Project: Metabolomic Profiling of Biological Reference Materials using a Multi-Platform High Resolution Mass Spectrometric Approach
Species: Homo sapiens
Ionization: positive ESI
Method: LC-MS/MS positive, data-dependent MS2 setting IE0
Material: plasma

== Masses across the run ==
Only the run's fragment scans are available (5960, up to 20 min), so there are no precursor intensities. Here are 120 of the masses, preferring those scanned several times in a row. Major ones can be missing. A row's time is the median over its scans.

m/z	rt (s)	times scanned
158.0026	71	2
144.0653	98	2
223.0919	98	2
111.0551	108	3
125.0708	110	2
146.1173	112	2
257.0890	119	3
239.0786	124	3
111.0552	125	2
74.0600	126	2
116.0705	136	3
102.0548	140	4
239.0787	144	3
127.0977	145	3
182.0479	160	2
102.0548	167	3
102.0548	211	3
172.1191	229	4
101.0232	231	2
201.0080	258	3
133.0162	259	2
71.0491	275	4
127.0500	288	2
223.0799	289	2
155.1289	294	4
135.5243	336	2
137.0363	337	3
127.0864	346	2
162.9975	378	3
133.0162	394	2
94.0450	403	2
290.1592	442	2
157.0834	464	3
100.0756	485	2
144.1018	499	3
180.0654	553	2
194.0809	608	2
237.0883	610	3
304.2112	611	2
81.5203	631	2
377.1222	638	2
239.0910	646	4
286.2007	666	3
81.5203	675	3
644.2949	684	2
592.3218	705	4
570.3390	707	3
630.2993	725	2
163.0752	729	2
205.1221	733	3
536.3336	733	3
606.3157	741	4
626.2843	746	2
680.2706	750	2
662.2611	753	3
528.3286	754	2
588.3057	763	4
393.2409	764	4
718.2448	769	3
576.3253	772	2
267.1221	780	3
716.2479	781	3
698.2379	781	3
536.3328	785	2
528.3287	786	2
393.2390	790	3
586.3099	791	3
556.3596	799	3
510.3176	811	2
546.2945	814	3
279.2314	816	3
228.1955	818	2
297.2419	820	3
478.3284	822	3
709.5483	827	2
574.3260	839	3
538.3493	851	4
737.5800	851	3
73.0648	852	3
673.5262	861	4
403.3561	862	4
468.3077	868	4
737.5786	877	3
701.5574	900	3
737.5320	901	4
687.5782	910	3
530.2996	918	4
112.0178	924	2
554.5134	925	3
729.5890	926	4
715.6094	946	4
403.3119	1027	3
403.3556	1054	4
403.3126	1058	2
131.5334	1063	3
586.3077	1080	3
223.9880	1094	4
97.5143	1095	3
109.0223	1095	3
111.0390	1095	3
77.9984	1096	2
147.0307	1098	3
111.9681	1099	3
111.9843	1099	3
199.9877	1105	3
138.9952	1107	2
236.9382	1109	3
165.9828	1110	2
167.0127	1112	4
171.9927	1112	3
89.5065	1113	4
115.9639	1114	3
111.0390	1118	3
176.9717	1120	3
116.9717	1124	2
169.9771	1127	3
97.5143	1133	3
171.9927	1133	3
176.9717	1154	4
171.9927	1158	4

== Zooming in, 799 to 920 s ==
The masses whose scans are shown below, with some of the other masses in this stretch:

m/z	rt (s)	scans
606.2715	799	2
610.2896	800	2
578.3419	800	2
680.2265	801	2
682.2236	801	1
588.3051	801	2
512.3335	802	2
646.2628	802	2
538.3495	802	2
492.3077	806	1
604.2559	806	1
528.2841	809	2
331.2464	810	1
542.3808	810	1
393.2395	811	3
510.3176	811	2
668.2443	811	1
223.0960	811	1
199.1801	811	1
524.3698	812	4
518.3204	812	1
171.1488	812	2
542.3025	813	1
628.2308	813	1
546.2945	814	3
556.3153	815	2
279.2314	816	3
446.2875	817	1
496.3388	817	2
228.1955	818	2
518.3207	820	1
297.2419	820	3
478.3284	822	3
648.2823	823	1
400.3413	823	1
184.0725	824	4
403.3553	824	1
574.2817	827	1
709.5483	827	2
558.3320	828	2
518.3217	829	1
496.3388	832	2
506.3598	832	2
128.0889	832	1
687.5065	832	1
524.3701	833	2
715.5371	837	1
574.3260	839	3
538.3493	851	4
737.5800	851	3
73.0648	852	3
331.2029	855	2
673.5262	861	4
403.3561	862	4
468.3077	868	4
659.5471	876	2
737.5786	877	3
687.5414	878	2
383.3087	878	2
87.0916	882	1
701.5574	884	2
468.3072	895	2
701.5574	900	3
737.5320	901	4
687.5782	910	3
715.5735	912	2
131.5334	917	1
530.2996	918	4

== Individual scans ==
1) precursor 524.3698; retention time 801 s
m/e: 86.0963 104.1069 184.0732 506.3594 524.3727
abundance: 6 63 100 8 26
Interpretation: Level 3: LPC 18:0 | C26H54NO7P | [M+H]+. The spectrum gives chain length, not branching or attachment site.
Assigned peaks:
  m/z 86.0963 C5H12N+
  m/z 104.1069 C5H14NO+
  m/z 184.0732 C5H15NO4P+
  m/z 506.3594 C26H53NO6P+ (loss of H2O)
  m/z 524.3727 C26H55NO7P+ (precursor)

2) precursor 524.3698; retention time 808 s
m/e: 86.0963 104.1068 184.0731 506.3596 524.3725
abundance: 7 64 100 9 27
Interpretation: LPC 18:0, C26H54NO7P, [M+H]+; lysophosphatidylcholine by its class-specific fragments. The spectrum gives chain length, not branching or attachment site.
Assigned peaks:
  m/z 86.0963 C5H12N+
  m/z 104.1068 C5H14NO+
  m/z 184.0731 C5H15NO4P+
  m/z 506.3596 C26H53NO6P+ (loss of H2O)
  m/z 524.3725 C26H55NO7P+ (precursor)

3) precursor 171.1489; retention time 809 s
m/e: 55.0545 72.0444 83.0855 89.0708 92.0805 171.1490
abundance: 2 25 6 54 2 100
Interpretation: C9H19N2O+; most likely C9H18N2O as [M+H]+. No structure assigned. Estimated probability 0.90.
Assigned peaks:
  m/z 55.0545 C4H7+
  m/z 72.0444 C3H6NO+ (loss of C6H13N)
  m/z 83.0855 C6H11+ (loss of C3H8N2O)
  m/z 89.0708 C3H9N2O+ (loss of C6H10)
  m/z 171.1490 C9H19N2O+ (precursor)
Ranked candidates for C9H18N2O [M+H]+:
  3-Cyclohexyl-1,1-dimethylurea, CN(C)C(=O)NC1CCCCC1 0.28
  something else 0.72

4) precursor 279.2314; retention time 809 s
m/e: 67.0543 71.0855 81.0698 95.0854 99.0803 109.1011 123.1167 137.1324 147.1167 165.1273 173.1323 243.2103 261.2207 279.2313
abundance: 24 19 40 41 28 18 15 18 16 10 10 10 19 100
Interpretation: The ion is C18H31O2+. Estimated probability 1.00. Likely class: Fatty Acyls.
Assigned peaks:
  m/z 67.0543 C5H7+
  m/z 71.0855 C5H11+
  m/z 81.0698 C6H9+
  m/z 95.0854 C7H11+
  m/z 99.0803 C6H11O+
  m/z 109.1011 C8H13+
  m/z 123.1167 C9H15+
  m/z 137.1324 C10H17+
  m/z 147.1167 C11H15+
  m/z 165.1273 C11H17O+
  m/z 243.2103 C18H27+ (loss of 2 H2O)
  m/z 261.2207 C18H29O+ (loss of H2O)
  m/z 279.2313 C18H31O2+ (precursor)

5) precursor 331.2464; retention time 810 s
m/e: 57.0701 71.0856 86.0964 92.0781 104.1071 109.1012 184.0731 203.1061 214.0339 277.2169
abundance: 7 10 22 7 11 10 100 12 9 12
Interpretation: Small ions: 109.1012 C8H13+, 104.1071 C5H14NO+, 86.0964 C5H12N+, 71.0856 C5H11+, 57.0701 C4H9+.

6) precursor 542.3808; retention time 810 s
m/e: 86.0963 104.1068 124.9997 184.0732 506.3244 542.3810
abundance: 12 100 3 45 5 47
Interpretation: C26H57NO8P+; most likely C26H56NO8P as [M+H]+. No structure assigned. Estimated probability 0.84. Likely class: Glycerophospholipids.
Assigned peaks:
  m/z 86.0963 C5H12N+
  m/z 104.1068 C5H14NO+
  m/z 184.0732 C5H15NO4P+
  m/z 542.3810 C26H57NO8P+ (precursor)

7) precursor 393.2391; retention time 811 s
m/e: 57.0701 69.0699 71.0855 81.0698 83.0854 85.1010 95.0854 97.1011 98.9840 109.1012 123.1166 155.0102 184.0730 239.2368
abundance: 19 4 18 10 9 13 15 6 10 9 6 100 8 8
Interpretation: The ion is C19H38O6P+. Estimated probability 1.00. Likely class: Glycerophospholipids.
Assigned peaks:
  m/z 57.0701 C4H9+
  m/z 71.0855 C5H11+
  m/z 81.0698 C6H9+
  m/z 83.0854 C6H11+
  m/z 85.1010 C6H13+
  m/z 95.0854 C7H11+
  m/z 97.1011 C7H13+
  m/z 98.9840 H4O4P+
  m/z 109.1012 C8H13+
  m/z 123.1166 C9H15+
  m/z 155.0102 C3H8O5P+
  m/z 239.2368 C16H31O+

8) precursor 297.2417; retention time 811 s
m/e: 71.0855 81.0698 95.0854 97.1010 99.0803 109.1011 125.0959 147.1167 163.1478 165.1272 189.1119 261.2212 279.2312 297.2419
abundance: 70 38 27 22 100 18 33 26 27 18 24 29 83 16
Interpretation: The ion is C18H33O3+. Estimated probability 1.00.
Assigned peaks:
  m/z 71.0855 C5H11+
  m/z 81.0698 C6H9+
  m/z 95.0854 C7H11+
  m/z 97.1010 C7H13+
  m/z 99.0803 C6H11O+
  m/z 109.1011 C8H13+
  m/z 125.0959 C8H13O+
  m/z 147.1167 C11H15+
  m/z 163.1478 C12H19+
  m/z 165.1272 C11H17O+
  m/z 261.2212 C18H29O+ (loss of 2 H2O)
  m/z 279.2312 C18H31O2+ (loss of H2O)
  m/z 297.2419 C18H33O3+ (precursor)

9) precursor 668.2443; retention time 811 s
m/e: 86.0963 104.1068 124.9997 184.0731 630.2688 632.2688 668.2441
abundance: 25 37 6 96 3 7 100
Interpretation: Small ions: 104.1068 C5H14NO+, 86.0963 C5H12N+. Possible markers: 104.1068 (choline).

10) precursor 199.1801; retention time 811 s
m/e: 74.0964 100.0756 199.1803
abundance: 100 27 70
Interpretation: C11H23N2O+; most likely C11H22N2O as [M+H]+. No structure assigned. Estimated probability 0.96.
Assigned peaks:
  m/z 74.0964 C4H12N+
  m/z 100.0756 C5H10NO+ (loss of C6H13N)
  m/z 199.1803 C11H23N2O+ (precursor)
Ranked candidates for C11H22N2O [M+H]+:
  3-cyclohexyl-1,1-diethylurea, CCN(CC)C(=O)NC1CCCCC1 0.20
  something else 0.80

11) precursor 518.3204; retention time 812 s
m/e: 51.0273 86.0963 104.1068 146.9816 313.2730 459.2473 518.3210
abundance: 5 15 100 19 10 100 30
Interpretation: LPC 16:0, C24H50NO7P, [M+Na]+ (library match).
Assigned peaks:
  m/z 86.0963 C5H12N+
  m/z 104.1068 C5H14NO+
  m/z 146.9816 C2H5NaO4P+
  m/z 313.2730 C19H37O3+
  m/z 459.2473 C21H41NaO7P+ (loss of C3H9N)
  m/z 518.3210 C24H50NNaO7P+ (precursor)

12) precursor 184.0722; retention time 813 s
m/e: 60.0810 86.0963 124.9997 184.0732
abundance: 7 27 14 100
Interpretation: Phosphocholine, C[N+](C)(C)CCOP(=O)([O-])O; C5H15NO4P, [M]+. No standard was run. Estimated probability 0.97.
Assigned peaks:
  m/z 60.0810 C3H10N+ protonated trimethylamine
  m/z 86.0963 C5H12N+ (loss of H3PO4)
  m/z 124.9997 C2H6O4P+ (loss of C3H9N)
  m/z 184.0732 C5H15NO4P+ (precursor)
Ranked candidates for C5H14NO4P [M]+:
  Phosphocholine, C[N+](C)(C)CCOP(=O)([O-])O 0.97
  something else 0.03

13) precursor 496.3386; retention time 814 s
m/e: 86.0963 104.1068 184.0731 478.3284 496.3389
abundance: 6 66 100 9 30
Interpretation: [M+H]+ of LPC 16:0, C24H50NO7P (rule-based lipid annotation).
Assigned peaks:
  m/z 86.0963 C5H12N+
  m/z 104.1068 C5H14NO+
  m/z 184.0731 C5H15NO4P+
  m/z 478.3284 C24H49NO6P+ (loss of H2O)
  m/z 496.3389 C24H51NO7P+ (precursor)

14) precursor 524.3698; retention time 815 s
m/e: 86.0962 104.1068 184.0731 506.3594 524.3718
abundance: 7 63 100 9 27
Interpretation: Lipid: LPC 18:0 (C26H54NO7P, [M+H]+).
Assigned peaks:
  m/z 86.0962 C5H12N+
  m/z 104.1068 C5H14NO+
  m/z 184.0731 C5H15NO4P+
  m/z 506.3594 C26H53NO6P+ (loss of H2O)
  m/z 524.3718 C26H55NO7P+ (precursor)

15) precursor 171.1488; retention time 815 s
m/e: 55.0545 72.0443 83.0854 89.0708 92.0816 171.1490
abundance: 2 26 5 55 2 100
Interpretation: C9H19N2O+; most likely C9H18N2O as [M+H]+. No structure assigned. Estimated probability 0.90.
Assigned peaks:
  m/z 72.0443 C3H6NO+ (loss of C6H13N)
  m/z 83.0854 C6H11+ (loss of C3H8N2O)
  m/z 89.0708 C3H9N2O+ (loss of C6H10)
  m/z 171.1490 C9H19N2O+ (precursor)
Ranked candidates for C9H18N2O [M+H]+:
  3-Cyclohexyl-1,1-dimethylurea, CN(C)C(=O)NC1CCCCC1 0.28
  something else 0.72

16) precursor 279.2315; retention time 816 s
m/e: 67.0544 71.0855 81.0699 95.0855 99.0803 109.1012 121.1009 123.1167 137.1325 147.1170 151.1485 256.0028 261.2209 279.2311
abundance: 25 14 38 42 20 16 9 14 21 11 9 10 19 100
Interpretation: The ion is C18H31O2+. Estimated probability 1.00.
Assigned peaks:
  m/z 67.0544 C5H7+
  m/z 71.0855 C5H11+
  m/z 81.0699 C6H9+
  m/z 95.0855 C7H11+
  m/z 99.0803 C6H11O+
  m/z 109.1012 C8H13+
  m/z 121.1009 C9H13+
  m/z 123.1167 C9H15+
  m/z 137.1325 C10H17+
  m/z 147.1170 C11H15+
  m/z 151.1485 C11H19+
  m/z 261.2209 C18H29O+ (loss of H2O)
  m/z 279.2311 C18H31O2+ (precursor)

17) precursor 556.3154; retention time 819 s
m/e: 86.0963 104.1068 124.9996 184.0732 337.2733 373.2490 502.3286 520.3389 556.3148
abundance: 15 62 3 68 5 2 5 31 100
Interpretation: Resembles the [M]+ spectrum of LPC 18:1 (m/z 522.3554); the precursor differs by +Cl -H. That gives C26H52ClNO7P+. Likely change: a chlorinated form. Treat the relationship as a lead only.
Assigned peaks:
  m/z 86.0963 C5H12N+
  m/z 104.1068 C5H14NO+
  m/z 556.3148 C26H52ClNO7P+ (precursor)

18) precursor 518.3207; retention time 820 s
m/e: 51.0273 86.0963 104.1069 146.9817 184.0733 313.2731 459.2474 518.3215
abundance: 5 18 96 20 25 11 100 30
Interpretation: [M+Na]+ of LPC 16:0, C24H50NO7P; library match, given at the level the spectrum supports. Belongs to lysophosphatidylcholine.
Assigned peaks:
  m/z 86.0963 C5H12N+
  m/z 104.1069 C5H14NO+
  m/z 146.9817 C2H5NaO4P+
  m/z 313.2731 C19H37O3+
  m/z 459.2474 C21H41NaO7P+ (loss of C3H9N)
  m/z 518.3215 C24H50NNaO7P+ (precursor)

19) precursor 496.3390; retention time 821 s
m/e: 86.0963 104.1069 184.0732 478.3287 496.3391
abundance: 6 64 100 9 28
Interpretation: Fragments are those of a lysophosphatidylcholine. Mass fits LPC 16:0, C24H50NO7P, as [M+H]+.
Assigned peaks:
  m/z 86.0963 C5H12N+
  m/z 104.1069 C5H14NO+
  m/z 184.0732 C5H15NO4P+
  m/z 478.3287 C24H49NO6P+ (loss of H2O)
  m/z 496.3391 C24H51NO7P+ (precursor)

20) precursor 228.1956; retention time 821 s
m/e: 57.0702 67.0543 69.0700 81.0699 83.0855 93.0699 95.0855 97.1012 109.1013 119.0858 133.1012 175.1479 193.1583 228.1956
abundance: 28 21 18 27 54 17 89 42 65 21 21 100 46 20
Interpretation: The ion is C13H26NO2+. Estimated probability 1.00. Likely class: Fatty Acyls.
Assigned peaks:
  m/z 57.0702 C4H9+
  m/z 67.0543 C5H7+
  m/z 69.0700 C5H9+
  m/z 81.0699 C6H9+
  m/z 83.0855 C6H11+
  m/z 93.0699 C7H9+
  m/z 95.0855 C7H11+
  m/z 97.1012 C7H13+
  m/z 109.1013 C8H13+
  m/z 119.0858 C9H11+
  m/z 133.1012 C10H13+
  m/z 175.1479 C13H19+ (loss of 2 H2O + NH3)
  m/z 193.1583 C13H21O+ (loss of H2O + NH3)
  m/z 228.1956 C13H26NO2+ (precursor)

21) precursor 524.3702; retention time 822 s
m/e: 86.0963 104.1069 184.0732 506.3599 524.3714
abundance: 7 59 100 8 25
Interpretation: Level 3: LPC 18:0 | C26H54NO7P | [M+H]+.
Assigned peaks:
  m/z 86.0963 C5H12N+
  m/z 104.1069 C5H14NO+
  m/z 184.0732 C5H15NO4P+
  m/z 506.3599 C26H53NO6P+ (loss of H2O)
  m/z 524.3714 C26H55NO7P+ (precursor)

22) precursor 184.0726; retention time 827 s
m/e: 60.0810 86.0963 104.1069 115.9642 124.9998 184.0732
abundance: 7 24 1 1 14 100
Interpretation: The ion is C5H15NO4P+. Possibly formed in the source. Estimated probability 1.00.
Assigned peaks:
  m/z 60.0810 C3H10N+
  m/z 86.0963 C5H12N+ (loss of H3PO4)
  m/z 104.1069 C5H14NO+ (loss of HPO3)
  m/z 124.9998 C2H6O4P+ (loss of C3H9N)
  m/z 184.0732 C5H15NO4P+ (precursor)

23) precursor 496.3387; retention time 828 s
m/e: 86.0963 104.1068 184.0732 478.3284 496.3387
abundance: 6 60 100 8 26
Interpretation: LPC 16:0, C24H50NO7P, [M+H]+; lysophosphatidylcholine by its class-specific fragments.
Assigned peaks:
  m/z 86.0963 C5H12N+
  m/z 104.1068 C5H14NO+
  m/z 184.0732 C5H15NO4P+
  m/z 478.3284 C24H49NO6P+ (loss of H2O)
  m/z 496.3387 C24H51NO7P+ (precursor)

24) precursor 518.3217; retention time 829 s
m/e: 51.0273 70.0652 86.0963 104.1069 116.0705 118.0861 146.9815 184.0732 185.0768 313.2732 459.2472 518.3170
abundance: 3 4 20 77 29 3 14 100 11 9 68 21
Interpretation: The ion is C24H50NNaO7P+. Estimated probability 1.00. Likely class: Glycerophospholipids.
Assigned peaks:
  m/z 86.0963 C5H12N+
  m/z 104.1069 C5H14NO+
  m/z 116.0705 C5H10NO2+
  m/z 146.9815 C2H5NaO4P+
  m/z 313.2732 C19H37O3+
  m/z 459.2472 C21H41NaO7P+ (loss of C3H9N)
  m/z 518.3170 C24H50NNaO7P+ (precursor)

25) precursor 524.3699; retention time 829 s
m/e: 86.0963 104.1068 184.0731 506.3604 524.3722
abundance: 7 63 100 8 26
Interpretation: Level 3: LPC 18:0 | C26H54NO7P | [M+H]+.
Assigned peaks:
  m/z 86.0963 C5H12N+
  m/z 104.1068 C5H14NO+
  m/z 184.0731 C5H15NO4P+
  m/z 506.3604 C26H53NO6P+ (loss of H2O)
  m/z 524.3722 C26H55NO7P+ (precursor)

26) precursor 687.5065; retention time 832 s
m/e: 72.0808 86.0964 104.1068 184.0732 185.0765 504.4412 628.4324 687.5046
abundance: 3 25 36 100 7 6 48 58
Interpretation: Mass differences fit C3H9N to 628.4324. Tentative formulas, best first: C37H72N2O7P+ 0.85. Top candidate: [M+H]+ of C37H71N2O7P. Under C37H72N2O7P+: assigned product ions: 628.4324 C34H63NO7P+, 504.4412 C32H58NO3+, 184.0732 C5H15NO4P+, 104.1068 C5H14NO+, 86.0964 C5H12N+.

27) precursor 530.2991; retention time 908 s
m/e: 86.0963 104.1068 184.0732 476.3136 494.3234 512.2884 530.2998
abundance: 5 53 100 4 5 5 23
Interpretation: Small ions: 104.1068 C5H14NO+, 86.0963 C5H12N+. Possible markers: 104.1068 (choline). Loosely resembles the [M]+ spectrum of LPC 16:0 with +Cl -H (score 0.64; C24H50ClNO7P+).

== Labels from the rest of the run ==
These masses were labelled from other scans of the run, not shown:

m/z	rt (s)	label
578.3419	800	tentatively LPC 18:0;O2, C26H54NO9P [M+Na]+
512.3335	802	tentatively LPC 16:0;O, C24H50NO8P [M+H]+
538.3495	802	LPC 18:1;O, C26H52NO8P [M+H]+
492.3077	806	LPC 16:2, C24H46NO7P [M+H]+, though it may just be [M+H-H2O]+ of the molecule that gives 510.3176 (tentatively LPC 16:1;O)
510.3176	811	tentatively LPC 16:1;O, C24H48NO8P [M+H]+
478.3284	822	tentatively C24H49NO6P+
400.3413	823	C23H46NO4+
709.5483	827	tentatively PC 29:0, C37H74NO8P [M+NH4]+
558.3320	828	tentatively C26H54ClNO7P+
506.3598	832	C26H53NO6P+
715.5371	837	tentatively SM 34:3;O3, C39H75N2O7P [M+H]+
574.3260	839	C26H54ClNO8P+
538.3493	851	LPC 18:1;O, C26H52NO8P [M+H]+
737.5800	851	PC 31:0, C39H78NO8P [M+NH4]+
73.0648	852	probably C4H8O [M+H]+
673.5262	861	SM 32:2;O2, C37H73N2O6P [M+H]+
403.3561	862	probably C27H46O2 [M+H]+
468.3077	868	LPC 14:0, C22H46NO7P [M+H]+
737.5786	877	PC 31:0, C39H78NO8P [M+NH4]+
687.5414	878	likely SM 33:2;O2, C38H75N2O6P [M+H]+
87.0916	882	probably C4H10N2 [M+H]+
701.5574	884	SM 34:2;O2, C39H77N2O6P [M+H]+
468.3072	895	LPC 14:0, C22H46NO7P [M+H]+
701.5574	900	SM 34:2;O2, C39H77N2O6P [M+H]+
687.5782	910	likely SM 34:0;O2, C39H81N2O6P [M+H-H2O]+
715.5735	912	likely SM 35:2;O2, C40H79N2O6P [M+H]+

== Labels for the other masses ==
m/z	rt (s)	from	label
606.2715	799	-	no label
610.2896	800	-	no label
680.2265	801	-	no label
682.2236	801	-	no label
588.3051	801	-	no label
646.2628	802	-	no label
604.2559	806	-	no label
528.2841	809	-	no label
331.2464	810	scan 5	no label
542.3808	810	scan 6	probably C26H56NO8P [M+H]+
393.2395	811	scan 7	C19H38O6P+
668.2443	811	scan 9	no label
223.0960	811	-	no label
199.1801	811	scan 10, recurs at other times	probably C11H22N2O [M+H]+ (perhaps background, or a peak's tail)
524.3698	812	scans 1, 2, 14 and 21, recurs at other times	LPC 18:0, C26H54NO7P [M+H]+ (perhaps background, or a peak's tail)
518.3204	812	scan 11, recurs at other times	putatively LPC 16:0, C24H50NO7P [M+Na]+ (perhaps background, or a peak's tail)
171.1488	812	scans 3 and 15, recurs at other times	probably C9H18N2O [M+H]+ (perhaps background, or a peak's tail)
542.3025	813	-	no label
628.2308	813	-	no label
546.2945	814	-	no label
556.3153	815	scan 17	C26H52ClNO7P+
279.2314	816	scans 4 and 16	C18H31O2+
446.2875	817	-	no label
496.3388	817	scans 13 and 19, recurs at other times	LPC 16:0, C24H50NO7P [M+H]+ (perhaps background, or a peak's tail)
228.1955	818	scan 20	C13H26NO2+
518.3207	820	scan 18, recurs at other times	putatively LPC 16:0, C24H50NO7P [M+Na]+ (perhaps background, or a peak's tail)
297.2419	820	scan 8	C18H33O3+
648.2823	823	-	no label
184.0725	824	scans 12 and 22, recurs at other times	Phosphocholine, C5H15NO4P [M]+ (perhaps background, or a peak's tail)
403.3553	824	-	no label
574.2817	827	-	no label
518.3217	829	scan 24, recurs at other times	C24H50NNaO7P+ (perhaps background, or a peak's tail)
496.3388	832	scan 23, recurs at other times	LPC 16:0, C24H50NO7P [M+H]+ (perhaps background, or a peak's tail)
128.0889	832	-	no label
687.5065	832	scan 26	no label
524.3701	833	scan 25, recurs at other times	LPC 18:0, C26H54NO7P [M+H]+ (perhaps background, or a peak's tail)
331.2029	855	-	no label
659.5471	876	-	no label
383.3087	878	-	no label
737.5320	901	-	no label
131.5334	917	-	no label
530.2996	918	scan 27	no label